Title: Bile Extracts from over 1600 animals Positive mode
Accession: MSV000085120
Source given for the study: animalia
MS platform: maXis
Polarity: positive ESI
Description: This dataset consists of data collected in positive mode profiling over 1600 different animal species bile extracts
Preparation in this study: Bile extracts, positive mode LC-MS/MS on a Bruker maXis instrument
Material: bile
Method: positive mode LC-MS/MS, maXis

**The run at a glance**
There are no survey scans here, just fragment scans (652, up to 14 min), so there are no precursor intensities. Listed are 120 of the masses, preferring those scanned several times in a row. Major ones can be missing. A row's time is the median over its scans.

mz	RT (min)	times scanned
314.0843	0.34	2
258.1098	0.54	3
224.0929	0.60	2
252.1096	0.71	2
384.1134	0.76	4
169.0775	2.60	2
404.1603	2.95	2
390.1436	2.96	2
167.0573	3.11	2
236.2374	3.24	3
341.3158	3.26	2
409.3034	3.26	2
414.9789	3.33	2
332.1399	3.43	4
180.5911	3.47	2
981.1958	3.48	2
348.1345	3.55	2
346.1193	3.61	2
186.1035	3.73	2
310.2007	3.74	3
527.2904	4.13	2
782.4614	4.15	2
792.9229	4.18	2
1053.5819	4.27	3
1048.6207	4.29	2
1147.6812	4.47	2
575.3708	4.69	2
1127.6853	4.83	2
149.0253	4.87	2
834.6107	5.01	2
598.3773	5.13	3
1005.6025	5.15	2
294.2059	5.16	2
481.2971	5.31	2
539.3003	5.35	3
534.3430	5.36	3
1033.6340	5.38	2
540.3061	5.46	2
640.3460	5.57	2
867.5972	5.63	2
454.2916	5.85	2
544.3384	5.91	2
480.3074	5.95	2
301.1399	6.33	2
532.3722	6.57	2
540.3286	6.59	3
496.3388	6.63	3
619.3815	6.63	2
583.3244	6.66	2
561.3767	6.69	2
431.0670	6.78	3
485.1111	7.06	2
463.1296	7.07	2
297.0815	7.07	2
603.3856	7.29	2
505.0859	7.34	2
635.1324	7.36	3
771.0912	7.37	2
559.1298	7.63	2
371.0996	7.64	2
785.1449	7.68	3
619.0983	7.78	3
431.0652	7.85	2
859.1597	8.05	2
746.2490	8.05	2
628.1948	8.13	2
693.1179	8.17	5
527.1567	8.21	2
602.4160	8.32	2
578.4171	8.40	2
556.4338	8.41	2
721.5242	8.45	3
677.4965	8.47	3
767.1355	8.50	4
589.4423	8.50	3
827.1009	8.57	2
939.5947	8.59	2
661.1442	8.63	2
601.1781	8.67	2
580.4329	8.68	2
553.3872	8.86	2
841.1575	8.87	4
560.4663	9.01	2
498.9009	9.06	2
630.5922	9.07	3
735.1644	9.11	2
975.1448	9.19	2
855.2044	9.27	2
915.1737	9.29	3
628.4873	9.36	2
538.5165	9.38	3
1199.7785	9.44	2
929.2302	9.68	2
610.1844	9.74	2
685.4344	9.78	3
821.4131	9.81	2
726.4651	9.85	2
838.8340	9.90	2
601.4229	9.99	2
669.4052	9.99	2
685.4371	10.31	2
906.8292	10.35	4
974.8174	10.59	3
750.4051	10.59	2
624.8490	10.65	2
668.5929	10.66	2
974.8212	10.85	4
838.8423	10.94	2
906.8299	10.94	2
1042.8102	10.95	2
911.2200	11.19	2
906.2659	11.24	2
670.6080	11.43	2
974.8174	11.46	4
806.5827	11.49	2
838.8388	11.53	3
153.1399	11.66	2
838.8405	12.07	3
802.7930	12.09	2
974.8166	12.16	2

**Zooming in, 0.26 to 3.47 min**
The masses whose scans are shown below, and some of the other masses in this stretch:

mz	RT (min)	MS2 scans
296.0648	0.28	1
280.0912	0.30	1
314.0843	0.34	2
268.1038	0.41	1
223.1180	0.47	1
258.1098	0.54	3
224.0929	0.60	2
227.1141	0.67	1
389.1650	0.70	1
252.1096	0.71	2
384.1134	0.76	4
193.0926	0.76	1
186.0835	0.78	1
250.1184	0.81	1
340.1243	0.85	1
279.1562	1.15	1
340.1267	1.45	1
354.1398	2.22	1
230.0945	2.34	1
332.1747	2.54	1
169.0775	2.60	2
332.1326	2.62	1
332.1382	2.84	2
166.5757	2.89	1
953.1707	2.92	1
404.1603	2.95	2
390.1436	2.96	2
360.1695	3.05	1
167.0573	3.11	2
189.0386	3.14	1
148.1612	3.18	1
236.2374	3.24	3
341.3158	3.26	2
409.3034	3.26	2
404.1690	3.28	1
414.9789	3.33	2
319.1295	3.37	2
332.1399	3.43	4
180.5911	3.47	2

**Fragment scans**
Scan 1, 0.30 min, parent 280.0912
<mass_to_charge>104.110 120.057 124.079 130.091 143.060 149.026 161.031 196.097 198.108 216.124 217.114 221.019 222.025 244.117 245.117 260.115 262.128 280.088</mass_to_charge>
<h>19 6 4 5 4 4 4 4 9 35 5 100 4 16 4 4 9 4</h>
Likely Glycero-3-phosphocholine, C[N+](C)(C)CCOP(=O)([O-])OCC(O)CO (C8H20NO6P, [M+Na]+). Confidence 0.88. Class: Glycerophospholipids.
Fragment ions:
- 221.019 = C5H11NaO6P+ from *CCOP(=O)([O-])OCC(O)CO
- 198.108 = C8H17NNaO3+
Candidates for C8H20NO6P [M+Na]+, with the chance of each:
- Glycero-3-phosphocholine, C[N+](C)(C)CCOP(=O)([O-])OCC(O)CO: 0.88
- something else: 0.12

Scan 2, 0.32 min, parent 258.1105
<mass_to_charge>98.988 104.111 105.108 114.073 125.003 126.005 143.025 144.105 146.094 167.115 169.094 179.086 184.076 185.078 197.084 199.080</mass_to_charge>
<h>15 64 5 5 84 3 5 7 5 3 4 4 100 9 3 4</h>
Composition C8H21NO6P+; not identified further. This scan alone may not settle the call. Much of the strong signal is not assigned to this ion.

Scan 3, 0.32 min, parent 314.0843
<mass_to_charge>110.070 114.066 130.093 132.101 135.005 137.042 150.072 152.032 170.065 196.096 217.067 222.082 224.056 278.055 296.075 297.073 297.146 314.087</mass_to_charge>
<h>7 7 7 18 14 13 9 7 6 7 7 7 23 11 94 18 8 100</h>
Tentative composition C11H17NNaO8+. This scan alone may not settle the call. Confidence 0.69.
Fragment ions:
- 314.087 = C11H17NNaO8+ precursor
- 296.075 = C11H15NNaO7+
- 224.056 = C10H10NO5+
- 217.067 = C7H14NaO6+
- 170.065 = C4H12NO6+
- 152.032 = C5H7NNaO3+
- 135.005 = C5H4NaO3+
- 132.101 = C6H14NO2+

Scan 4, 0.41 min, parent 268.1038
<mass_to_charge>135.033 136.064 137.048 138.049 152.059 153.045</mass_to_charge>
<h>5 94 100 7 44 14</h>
C10H14N5O4+; most likely C10H13N5O4 as [M+H]+. No structure assigned. This scan alone may not settle the call. Confidence 0.92.
Candidates for C10H13N5O4 [M+H]+, with the chance of each:
- Adenosine, Nc1ncnc2c1ncn2C1OC(CO)C(O)C1O: 0.19
- NCC1OC(n2cnc3c(=O)[nH]cnc32)C(O)C1O: 0.05
- Nc1nncc2c1ncn2C1OC(CO)C(O)C1O: 0.03
- NC1(n2cnc3c(=O)[nH]cnc32)OC(CO)CC1O: 0.03
- something else: 0.70

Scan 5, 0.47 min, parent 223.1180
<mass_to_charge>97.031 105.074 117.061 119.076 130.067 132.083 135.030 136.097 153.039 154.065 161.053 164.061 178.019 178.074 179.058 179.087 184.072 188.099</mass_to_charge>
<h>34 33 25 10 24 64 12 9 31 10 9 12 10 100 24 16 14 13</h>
Tentative composition C10H15N4O2+. Another ion of the same compound would help confirm this. Much of the strong signal is not assigned to this ion.

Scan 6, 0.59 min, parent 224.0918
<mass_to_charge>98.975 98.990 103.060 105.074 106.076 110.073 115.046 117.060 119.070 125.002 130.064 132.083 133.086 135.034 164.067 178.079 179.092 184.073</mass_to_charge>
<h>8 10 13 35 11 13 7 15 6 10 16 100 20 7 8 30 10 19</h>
Composition C11H14NO4+; not identified further. This scan alone may not settle the call. Much of the strong signal is not assigned to this ion.

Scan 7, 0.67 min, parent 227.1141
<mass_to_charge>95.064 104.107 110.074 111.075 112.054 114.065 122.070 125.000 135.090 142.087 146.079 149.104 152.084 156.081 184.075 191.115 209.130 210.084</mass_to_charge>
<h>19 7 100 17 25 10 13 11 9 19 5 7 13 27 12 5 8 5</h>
C9H15N4O3+; most likely C9H14N4O3 as [M+H]+. No structure assigned. Much of the strong signal is not assigned to this ion.

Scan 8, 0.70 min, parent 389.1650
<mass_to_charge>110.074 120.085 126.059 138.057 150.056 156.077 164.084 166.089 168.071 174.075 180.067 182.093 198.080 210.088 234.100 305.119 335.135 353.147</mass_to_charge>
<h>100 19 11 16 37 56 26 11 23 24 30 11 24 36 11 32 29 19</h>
C15H25N4O8+; most likely C15H24N4O8 as [M+H]+. No structure assigned. Confidence 0.94.
Fragment ions:
- 353.147 = C15H21N4O6+
- 335.135 = C15H19N4O5+
- 210.088 = C9H12N3O3+
- 182.093 = C8H12N3O2+
- 174.075 = C7H12NO4+
- 156.077 = C6H10N3O2+
- 150.056 = C8H8NO2+
Candidates for C15H24N4O8 [M+H]+, with the chance of each:
- O=C(CCNCC(=O)C(O)C(O)C(O)CO)NC(Cc1cnc[nH]1)C(=O)O (in silico): 0.17
- O=C(CCNCC1(O)OC(CO)C(O)C1O)NC(Cc1cnc[nH]1)C(=O)O (in silico): 0.03
- something else: 0.80

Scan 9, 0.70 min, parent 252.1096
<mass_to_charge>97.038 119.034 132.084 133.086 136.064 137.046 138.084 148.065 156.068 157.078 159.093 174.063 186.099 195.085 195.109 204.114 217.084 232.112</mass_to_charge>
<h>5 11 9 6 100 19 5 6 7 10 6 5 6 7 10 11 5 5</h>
C10H14N5O3+; most likely C10H13N5O3 as [M+H]+. No structure assigned. Confidence 0.84.
Fragment ions:
- 186.099 = C6H12N5O2+
- 137.046 = C5H5N4O+
- 119.034 = C5H3N4+
Candidates for C10H13N5O3 [M+H]+, with the chance of each:
- cordycepin, Nc1ncnc2c1ncn2C1OC(CO)CC1O: 0.11
- something else: 0.89

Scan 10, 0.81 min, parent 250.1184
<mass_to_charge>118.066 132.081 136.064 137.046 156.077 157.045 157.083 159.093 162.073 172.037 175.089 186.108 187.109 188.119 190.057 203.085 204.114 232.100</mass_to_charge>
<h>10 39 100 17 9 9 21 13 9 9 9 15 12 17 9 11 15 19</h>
Tentative composition C12H16N3O3+. Confidence 0.55.
Fragment ions:
- 204.114 = C11H14N3O+
- 188.119 = C11H14N3+
- 159.093 = C10H11N2+
- 156.077 = C6H10N3O2+
- 132.081 = C9H10N+
- 118.066 = C8H8N+

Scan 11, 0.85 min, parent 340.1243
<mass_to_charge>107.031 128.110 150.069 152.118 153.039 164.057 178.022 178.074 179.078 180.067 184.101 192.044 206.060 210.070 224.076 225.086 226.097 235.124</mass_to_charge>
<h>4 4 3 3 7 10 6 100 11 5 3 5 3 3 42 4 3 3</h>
Tentative composition C13H18N5O6+. Confidence 0.59.
Fragment ions:
- 224.076 = C8H10N5O3+
- 180.067 = C9H10NO3+
Candidates for C13H17N5O6 [M+H]+, with the chance of each:
- CC(Nc1nc2c(ncn2C2CC(O)C(CO)O2)c(=O)[nH]1)C(=O)O: 0.42
- something else: 0.58

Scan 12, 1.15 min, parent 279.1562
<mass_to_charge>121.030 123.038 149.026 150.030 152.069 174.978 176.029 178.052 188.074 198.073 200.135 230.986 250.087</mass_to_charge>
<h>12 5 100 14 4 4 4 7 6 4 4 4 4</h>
Tentative composition C16H23O4+. This scan alone may not settle the call. Much of the strong signal is not assigned to this ion.

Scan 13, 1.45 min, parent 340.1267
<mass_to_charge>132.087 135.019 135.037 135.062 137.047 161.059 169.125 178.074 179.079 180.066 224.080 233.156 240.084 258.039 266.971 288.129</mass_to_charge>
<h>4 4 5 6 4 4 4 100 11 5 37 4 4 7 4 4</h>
Ranked ion formulas (unconfirmed): C11H23N3O7P+ 0.08. Mass differences fit C6H10O5 to 178.074.

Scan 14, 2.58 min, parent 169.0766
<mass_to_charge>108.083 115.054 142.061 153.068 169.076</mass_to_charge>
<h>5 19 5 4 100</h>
Tentative composition C11H9N2+. Confidence 0.55.
Fragment ions:
- 169.076 = C11H9N2+ precursor
- 115.054 = C9H7+
Candidates for C11H8N2 [M+H]+, with the chance of each:
- Norharman, c1ccc2c(c1)[nH]c1cnccc12: 0.38
- Carboline, c1ccc2c(c1)[nH]c1ncccc12: 0.05
- something else: 0.57

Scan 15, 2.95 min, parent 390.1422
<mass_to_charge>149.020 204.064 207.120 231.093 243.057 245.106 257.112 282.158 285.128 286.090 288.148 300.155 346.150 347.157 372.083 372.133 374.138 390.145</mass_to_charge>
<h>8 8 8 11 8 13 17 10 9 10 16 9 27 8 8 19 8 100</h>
C19H21FN3O5+; most likely C19H20FN3O5 as [M+H]+. No structure assigned. This scan alone may not settle the call. Confidence 0.71.
Fragment ions:
- 390.145 = C19H21FN3O5+ precursor
- 372.133 = C19H19FN3O4+
- 285.128 = C18H18FO2+
- 257.112 = C11H17N2O5+
- 245.106 = C17H13N2+
- 207.120 = C13H16FO+
- 204.064 = C11H10NO3+
- 149.020 = C3H5N2O5+
Candidates for C19H20FN3O5 [M+H]+, with the chance of each:
- O=C(O)c1cn(C2CC2)c2cc(N3CCN(C(=O)CO)CC3)c(F)cc2c1=O: 0.25
- something else: 0.75

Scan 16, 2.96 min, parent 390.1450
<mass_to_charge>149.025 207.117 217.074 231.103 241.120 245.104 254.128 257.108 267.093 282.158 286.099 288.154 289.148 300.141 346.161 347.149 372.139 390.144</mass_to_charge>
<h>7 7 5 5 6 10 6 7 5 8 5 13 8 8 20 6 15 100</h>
Tentative composition C19H21FN3O5+. Confidence 0.76. Class: Quinolines and derivatives.
Fragment ions:
- 390.144 = C19H21FN3O5+ precursor
- 300.141 = C18H19FNO2+
- 267.093 = C16H12FN2O+
- 149.025 = C5H6FO4+

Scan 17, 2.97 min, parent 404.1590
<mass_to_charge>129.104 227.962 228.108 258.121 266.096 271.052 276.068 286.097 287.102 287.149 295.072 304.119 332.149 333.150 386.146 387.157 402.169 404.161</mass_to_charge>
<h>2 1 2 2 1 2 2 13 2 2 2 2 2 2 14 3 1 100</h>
Ranked ion formulas (unconfirmed): C23H22N3O4+ 0.84. The first would be C23H21N3O4 as [M+H]+. If C23H22N3O4+: fragment formulas: 386.146 C23H20N3O3+, 333.150 C22H21O3+, 295.072 C16H11N2O4+, 286.097 C18H12N3O+, 266.096 C20H12N+, 258.121 C14H16N3O2+. Mass differences fit H2O to 386.146.

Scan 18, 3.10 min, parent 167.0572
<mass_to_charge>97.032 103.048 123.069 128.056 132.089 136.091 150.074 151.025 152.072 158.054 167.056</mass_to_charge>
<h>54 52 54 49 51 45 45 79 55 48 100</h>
Tentative composition C6H7N4O2+. This scan alone may not settle the call. Much of the strong signal is not assigned to this ion.

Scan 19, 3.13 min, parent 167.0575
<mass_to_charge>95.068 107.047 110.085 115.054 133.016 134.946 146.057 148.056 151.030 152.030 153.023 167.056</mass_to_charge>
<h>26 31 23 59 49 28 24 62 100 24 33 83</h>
Tentative composition C6H7N4O2+. This scan alone may not settle the call. Much of the strong signal is not assigned to this ion.

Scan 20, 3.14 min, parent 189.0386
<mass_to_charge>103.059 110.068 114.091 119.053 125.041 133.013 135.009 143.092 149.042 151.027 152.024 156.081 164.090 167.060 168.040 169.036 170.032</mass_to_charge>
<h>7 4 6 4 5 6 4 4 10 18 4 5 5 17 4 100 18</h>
Tentative composition C6H6N4NaO2+. Another ion of the same compound would help confirm this. Much of the strong signal is not assigned to this ion.

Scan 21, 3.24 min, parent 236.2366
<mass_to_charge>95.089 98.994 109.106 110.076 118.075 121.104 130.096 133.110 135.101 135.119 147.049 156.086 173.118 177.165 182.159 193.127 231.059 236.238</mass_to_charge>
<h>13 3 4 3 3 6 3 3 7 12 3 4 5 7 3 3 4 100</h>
Mass differences fit C3H9N to 177.165.

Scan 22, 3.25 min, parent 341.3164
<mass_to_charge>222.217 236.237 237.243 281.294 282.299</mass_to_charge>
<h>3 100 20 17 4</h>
Tentative composition C20H41N2O2+. Confidence 0.89.
Fragment ions:
- 281.294 = C18H37N2+
- 236.237 = C16H30N+

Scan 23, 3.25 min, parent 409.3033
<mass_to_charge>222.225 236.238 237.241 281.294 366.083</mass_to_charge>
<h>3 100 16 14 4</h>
Tentative composition C21H42N2NaO4+. Another ion of the same compound would help confirm this. Confidence 0.83.
Fragment ions:
- 281.294 = C18H37N2+
- 236.238 = C16H30N+

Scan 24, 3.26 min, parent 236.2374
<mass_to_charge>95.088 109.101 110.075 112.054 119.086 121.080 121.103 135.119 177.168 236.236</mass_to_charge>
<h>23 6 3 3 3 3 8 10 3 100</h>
Small ions: 109.101 C8H13+.

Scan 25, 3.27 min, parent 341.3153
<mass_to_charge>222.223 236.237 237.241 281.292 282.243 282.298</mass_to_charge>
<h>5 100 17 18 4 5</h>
Tentative composition C20H41N2O2+. Confidence 0.89.
Fragment ions:
- 281.292 = C18H37N2+
- 236.237 = C16H30N+
- 222.223 = C15H28N+

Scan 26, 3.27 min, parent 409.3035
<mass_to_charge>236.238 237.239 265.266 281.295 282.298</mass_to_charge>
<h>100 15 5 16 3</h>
Tentative composition C21H42N2NaO4+. Another ion of the same compound would help confirm this. Confidence 0.81.
Fragment ions:
- 281.295 = C18H37N2+
- 236.238 = C16H30N+

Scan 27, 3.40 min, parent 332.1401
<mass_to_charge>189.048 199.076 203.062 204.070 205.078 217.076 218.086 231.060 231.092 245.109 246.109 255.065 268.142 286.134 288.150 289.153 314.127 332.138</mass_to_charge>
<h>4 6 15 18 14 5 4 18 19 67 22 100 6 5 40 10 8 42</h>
C17H19FN3O3+; most likely C17H18FN3O3 as [M+H]+. No structure assigned. Confidence 0.93. Class: Quinolines and derivatives.
Fragment ions:
- 332.138 = C17H19FN3O3+ precursor
- 314.127 = C17H17FN3O2+
- 288.150 = C16H19FN3O+
- 286.134 = C16H17FN3O+
- 268.142 = C16H18N3O+

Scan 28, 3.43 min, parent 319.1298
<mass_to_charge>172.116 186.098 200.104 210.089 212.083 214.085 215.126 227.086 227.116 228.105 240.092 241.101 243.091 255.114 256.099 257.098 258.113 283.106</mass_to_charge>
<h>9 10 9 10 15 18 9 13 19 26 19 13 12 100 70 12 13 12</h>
Tentative composition C16H19N2O5+. Another ion of the same compound would help confirm this. Confidence 0.80.
Fragment ions:
- 283.106 = C16H15N2O3+
- 258.113 = C15H16NO3+
- 256.099 = C15H14NO3+
- 255.114 = C15H15N2O2+
- 214.085 = C13H12NO2+

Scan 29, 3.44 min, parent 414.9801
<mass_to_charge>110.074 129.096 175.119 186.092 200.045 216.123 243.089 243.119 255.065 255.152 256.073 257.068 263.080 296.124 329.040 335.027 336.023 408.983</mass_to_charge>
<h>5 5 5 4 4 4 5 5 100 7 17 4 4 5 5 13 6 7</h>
Ranked ion formulas (unconfirmed): C12H17BrKN4O3S+ 0.29. Mass differences fit SO3 to 335.027.

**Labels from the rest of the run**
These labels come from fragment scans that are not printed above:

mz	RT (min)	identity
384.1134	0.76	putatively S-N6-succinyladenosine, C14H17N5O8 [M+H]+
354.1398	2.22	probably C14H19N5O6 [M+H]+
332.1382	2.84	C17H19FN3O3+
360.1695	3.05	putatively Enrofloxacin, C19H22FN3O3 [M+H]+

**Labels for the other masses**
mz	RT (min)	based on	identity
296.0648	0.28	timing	probably [M+K]+ of the molecule that gives 280.0912 (likely Glycero-3-phosphocholine)
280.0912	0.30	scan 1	likely Glycero-3-phosphocholine, C8H20NO6P [M+Na]+
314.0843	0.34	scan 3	tentatively C11H17NNaO8+
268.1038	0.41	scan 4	probably C10H13N5O4 [M+H]+
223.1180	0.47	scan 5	tentatively C10H15N4O2+ (the spectrum may be mixed)
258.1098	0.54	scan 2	probably C8H21NO6P+ (the spectrum may be mixed)
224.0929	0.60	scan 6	probably C11H14NO4+ (the spectrum may be mixed)
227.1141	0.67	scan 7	probably C9H14N4O3 [M+H]+ (the spectrum may be mixed)
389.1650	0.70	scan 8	probably C15H24N4O8 [M+H]+
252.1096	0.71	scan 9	probably C10H13N5O3 [M+H]+
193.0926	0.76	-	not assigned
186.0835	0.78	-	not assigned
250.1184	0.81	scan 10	tentatively C12H16N3O3+
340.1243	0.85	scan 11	tentatively C13H18N5O6+
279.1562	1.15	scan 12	tentatively C16H23O4+ (the spectrum may be mixed)
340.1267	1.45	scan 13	not assigned
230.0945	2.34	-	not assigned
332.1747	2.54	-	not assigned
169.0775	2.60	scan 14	tentatively C11H9N2+
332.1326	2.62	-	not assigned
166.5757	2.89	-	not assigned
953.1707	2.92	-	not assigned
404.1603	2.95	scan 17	not assigned
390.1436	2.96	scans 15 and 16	probably C19H20FN3O5 [M+H]+
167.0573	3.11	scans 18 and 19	tentatively C6H7N4O2+ (the spectrum may be mixed)
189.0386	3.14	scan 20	tentatively C6H6N4NaO2+ (the spectrum may be mixed)
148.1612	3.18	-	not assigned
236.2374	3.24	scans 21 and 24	not assigned
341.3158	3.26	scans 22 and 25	tentatively C20H41N2O2+
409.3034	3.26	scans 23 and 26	tentatively C21H42N2NaO4+
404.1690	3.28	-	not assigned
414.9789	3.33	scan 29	not assigned
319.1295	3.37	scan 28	tentatively C16H19N2O5+
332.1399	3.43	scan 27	probably C17H18FN3O3 [M+H]+
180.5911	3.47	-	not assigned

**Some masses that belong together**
- At 0.30 min, 2 masses probably come from one molecule, likely Glycero-3-phosphocholine (C8H20NO6P): 280.0912 [M+Na]+ and 296.0648 [M+K]+.